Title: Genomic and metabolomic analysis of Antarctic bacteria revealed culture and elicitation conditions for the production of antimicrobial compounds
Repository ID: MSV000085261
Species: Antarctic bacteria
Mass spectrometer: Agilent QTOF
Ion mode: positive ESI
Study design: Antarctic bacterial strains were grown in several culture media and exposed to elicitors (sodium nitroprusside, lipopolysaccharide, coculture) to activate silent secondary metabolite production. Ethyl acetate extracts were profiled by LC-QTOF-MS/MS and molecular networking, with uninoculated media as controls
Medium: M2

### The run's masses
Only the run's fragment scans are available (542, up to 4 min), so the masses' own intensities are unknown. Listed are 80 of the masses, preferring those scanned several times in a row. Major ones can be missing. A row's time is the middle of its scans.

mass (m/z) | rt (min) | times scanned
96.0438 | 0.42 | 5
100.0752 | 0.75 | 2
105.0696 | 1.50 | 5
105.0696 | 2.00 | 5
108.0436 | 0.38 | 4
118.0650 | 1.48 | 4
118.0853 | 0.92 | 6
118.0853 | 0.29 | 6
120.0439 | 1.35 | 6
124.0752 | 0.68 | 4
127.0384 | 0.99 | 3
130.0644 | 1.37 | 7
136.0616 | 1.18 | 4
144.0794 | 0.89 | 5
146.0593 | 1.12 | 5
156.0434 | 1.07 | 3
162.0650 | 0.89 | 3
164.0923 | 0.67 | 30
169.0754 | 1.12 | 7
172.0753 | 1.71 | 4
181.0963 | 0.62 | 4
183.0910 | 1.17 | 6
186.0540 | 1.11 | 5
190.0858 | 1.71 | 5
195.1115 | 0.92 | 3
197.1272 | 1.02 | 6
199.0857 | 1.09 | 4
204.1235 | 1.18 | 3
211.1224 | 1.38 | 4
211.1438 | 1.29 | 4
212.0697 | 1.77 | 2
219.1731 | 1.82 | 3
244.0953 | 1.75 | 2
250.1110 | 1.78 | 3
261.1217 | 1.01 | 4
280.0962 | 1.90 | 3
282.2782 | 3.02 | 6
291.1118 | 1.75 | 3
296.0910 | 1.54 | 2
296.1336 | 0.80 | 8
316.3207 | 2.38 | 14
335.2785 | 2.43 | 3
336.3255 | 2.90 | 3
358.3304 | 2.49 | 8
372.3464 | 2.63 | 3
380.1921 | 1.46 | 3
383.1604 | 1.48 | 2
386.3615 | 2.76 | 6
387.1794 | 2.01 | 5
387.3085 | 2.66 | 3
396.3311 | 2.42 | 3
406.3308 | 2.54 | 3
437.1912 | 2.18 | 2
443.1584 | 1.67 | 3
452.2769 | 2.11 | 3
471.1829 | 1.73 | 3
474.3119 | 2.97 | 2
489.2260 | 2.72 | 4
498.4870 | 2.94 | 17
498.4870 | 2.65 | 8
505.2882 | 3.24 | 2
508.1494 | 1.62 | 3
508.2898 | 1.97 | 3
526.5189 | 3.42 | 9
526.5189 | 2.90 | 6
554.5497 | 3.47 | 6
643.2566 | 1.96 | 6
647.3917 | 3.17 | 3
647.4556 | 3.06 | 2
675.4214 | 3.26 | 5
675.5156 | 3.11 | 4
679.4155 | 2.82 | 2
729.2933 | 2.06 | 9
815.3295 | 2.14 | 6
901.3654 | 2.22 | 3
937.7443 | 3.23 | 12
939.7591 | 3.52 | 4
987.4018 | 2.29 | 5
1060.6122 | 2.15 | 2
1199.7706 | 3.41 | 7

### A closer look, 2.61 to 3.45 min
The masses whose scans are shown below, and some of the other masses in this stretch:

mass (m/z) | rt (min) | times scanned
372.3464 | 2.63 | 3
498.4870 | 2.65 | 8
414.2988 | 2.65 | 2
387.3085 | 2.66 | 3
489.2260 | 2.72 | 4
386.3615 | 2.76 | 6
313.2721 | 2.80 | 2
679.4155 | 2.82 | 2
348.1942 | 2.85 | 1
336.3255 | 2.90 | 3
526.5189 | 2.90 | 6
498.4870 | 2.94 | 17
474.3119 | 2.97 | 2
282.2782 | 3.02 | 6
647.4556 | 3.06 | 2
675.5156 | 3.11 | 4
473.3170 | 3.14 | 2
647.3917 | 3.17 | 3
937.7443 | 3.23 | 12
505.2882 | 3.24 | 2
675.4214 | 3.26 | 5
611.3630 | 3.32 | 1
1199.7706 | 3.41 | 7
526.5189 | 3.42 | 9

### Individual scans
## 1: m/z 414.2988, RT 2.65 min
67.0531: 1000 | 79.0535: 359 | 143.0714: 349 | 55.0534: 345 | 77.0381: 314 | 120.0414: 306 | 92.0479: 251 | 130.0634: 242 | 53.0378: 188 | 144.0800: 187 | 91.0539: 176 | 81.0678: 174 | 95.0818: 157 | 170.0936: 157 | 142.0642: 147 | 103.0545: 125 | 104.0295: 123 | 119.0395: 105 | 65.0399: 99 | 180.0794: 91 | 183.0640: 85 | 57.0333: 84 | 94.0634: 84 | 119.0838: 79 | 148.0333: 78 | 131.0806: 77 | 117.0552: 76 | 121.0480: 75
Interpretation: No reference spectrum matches. No formula scored well. By mass alone: 103.0545 C8H7+, 65.0399 C5H5+, 57.0333 C3H5O+, 55.0534 C4H7+.

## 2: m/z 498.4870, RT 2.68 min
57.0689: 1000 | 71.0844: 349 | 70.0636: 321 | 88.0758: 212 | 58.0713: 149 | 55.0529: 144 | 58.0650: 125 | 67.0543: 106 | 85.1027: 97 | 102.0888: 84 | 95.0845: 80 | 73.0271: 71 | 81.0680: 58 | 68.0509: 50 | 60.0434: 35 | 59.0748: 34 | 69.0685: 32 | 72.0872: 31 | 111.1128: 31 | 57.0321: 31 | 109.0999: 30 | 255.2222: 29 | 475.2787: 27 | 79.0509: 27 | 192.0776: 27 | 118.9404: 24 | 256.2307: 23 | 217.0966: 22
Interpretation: The ion is C31H64NO3+. (p = 0.93).
Peak assignments: 95.0845 C7H11+; 81.0680 C6H9+; 73.0271 C3H5O2+; 71.0844 C5H11+; 67.0543 C5H7+; 57.0689 C4H9+; 55.0529 C4H7+

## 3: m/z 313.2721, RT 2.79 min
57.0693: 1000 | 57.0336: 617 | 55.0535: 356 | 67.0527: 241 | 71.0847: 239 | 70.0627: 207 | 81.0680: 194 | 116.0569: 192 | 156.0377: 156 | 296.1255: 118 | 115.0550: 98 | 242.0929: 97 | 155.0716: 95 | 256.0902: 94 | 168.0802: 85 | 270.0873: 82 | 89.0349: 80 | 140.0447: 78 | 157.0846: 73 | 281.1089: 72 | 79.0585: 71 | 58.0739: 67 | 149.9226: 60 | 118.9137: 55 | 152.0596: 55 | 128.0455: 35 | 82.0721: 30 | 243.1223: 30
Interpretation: The ion is C19H37O3+. (p = 1.00).
Chance of each structure for C19H36O3 [M+H]+: Glycidyl Palmitate, CCCCCCCCCCCCCCCC(=O)OCC1CO1: 0.09; not listed: 0.91
Peak assignments: 157.0846 C8H13O3+ loss of C11H24; 81.0680 C6H9+; 71.0847 C5H11+; 67.0527 C5H7+; 57.0693 C4H9+; 57.0336 C3H5O+; 55.0535 C4H7+

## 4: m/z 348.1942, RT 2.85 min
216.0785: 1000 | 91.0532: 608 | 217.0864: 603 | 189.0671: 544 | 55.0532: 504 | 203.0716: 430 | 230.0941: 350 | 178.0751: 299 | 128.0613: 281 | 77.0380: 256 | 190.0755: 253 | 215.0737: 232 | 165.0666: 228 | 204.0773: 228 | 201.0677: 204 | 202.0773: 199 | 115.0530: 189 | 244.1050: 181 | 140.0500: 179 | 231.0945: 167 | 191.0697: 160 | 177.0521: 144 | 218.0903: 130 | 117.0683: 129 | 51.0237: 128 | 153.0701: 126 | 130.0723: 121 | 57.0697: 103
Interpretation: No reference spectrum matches. No formula scored well. By mass alone: 57.0697 C4H9+, 55.0532 C4H7+, 51.0237 C4H3+.

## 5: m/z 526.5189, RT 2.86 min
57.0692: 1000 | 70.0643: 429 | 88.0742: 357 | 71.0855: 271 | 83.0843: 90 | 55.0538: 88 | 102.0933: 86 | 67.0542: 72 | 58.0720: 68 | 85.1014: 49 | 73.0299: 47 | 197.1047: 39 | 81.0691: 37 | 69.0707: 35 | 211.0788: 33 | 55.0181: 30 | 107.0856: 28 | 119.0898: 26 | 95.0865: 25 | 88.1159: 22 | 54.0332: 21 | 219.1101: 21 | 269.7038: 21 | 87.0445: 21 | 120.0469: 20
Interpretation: The ion is C33H68NO3+. (p = 0.96).
Peak assignments: 85.1014 C6H13+; 83.0843 C6H11+; 71.0855 C5H11+; 67.0542 C5H7+; 57.0692 C4H9+; 55.0538 C4H7+

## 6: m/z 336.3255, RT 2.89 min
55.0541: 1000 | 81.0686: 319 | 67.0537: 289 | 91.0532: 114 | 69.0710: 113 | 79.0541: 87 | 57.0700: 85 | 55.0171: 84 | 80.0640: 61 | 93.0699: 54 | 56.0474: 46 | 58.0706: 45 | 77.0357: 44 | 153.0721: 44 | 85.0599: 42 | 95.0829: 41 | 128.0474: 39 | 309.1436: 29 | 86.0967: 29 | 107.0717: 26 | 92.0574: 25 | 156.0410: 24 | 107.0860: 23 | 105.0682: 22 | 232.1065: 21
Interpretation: The ion is C22H42NO+. (p = 0.94).
Peak assignments: 93.0699 C7H9+; 91.0532 C7H7+; 81.0686 C6H9+; 79.0541 C6H7+; 69.0710 C5H9+; 67.0537 C5H7+; 57.0700 C4H9+; 55.0541 C4H7+; 55.0171 C3H3O+

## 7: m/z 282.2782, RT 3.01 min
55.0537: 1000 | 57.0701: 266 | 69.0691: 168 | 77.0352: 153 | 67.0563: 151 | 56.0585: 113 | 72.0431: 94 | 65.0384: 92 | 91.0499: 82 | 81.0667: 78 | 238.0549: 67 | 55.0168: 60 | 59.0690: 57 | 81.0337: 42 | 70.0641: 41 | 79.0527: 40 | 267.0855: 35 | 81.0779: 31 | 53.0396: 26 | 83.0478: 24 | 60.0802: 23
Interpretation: The ion is C18H36NO+. (p = 1.00). Likely class: Fatty Acyls.
Peak assignments: 81.0337 C5H5O+; 79.0527 C6H7+; 72.0431 C3H6NO+; 70.0641 C4H8N+; 69.0691 C5H9+; 65.0384 C5H5+; 57.0701 C4H9+; 55.0537 C4H7+; 55.0168 C3H3O+

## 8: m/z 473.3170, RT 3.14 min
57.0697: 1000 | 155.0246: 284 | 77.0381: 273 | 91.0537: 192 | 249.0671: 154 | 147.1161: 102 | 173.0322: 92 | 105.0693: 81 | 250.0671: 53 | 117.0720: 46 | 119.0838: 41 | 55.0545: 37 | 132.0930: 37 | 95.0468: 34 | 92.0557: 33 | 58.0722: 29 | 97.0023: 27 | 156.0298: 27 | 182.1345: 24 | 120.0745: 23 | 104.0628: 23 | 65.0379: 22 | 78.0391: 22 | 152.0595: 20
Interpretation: The ion is C29H46O3P+. (p = 0.98). Likely class: Benzene and substituted derivatives.
Peak assignments: 147.1161 C11H15+; 119.0838 C9H11+; 105.0693 C8H9+; 91.0537 C7H7+; 77.0381 C6H5+; 57.0697 C4H9+

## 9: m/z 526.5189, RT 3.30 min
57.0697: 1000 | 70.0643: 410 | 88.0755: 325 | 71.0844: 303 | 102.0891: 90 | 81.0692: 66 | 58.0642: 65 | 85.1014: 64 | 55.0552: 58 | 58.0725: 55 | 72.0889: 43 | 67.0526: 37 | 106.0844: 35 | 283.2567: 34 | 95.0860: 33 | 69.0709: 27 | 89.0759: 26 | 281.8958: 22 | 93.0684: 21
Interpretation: The ion is C33H68NO3+. (p = 0.96).
Peak assignments: 85.1014 C6H13+; 81.0692 C6H9+; 71.0844 C5H11+; 57.0697 C4H9+; 55.0552 C4H7+

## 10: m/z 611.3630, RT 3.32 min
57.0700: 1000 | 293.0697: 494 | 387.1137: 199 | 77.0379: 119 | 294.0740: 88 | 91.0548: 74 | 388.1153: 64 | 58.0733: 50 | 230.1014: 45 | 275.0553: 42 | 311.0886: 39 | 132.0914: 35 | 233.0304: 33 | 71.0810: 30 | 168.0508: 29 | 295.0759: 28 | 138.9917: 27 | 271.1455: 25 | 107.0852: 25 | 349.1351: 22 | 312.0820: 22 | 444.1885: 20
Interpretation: C40H52O3P+; most likely C40H51O3P as [M+H]+. No structure assigned. (p = 0.96). Likely class: Benzene and substituted derivatives.
Chance of each structure for C40H51O3P [M+H]+: CC(C)(C)c1ccc(OP(=O)(Oc2ccc(C(C)(C)C)cc2C(C)(C)C)c2ccc(-c3ccccc3)cc2)c(C(C)(C)C)c1: 0.07; CC(C)(C)c1ccc(OP(Oc2ccccc2-c2ccccc2)Oc2ccc(C(C)(C)C)cc2C(C)(C)C)c(C(C)(C)C)c1 (in silico): 0.05; CC(C)(C)c1ccc(OP(Oc2ccc(-c3ccccc3)cc2)Oc2ccc(C(C)(C)C)cc2C(C)(C)C)c(C(C)(C)C)c1 (in silico): 0.03; not listed: 0.85
Peak assignments: 387.1137 C24H20O3P+; 91.0548 C7H7+; 77.0379 C6H5+; 57.0700 C4H9+

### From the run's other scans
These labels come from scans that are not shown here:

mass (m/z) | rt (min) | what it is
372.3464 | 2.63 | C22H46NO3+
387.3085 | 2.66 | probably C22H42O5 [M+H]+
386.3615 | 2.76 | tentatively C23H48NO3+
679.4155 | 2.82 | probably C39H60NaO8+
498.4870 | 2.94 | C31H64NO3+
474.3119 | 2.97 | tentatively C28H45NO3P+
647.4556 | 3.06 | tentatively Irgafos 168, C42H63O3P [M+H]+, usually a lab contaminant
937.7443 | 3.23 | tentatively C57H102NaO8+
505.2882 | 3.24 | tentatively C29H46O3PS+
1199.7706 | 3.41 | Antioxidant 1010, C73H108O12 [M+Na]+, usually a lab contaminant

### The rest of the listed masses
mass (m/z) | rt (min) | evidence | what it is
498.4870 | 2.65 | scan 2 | C31H64NO3+
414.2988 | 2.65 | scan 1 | unknown
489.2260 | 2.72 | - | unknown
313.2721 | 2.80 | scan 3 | C19H37O3+
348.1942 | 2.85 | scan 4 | unknown
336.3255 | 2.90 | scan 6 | C22H42NO+
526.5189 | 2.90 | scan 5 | C33H68NO3+
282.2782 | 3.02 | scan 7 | C18H36NO+
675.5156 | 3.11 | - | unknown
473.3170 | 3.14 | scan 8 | C29H46O3P+
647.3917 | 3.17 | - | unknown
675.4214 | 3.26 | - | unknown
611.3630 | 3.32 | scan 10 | probably C40H51O3P [M+H]+
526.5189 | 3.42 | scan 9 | C33H68NO3+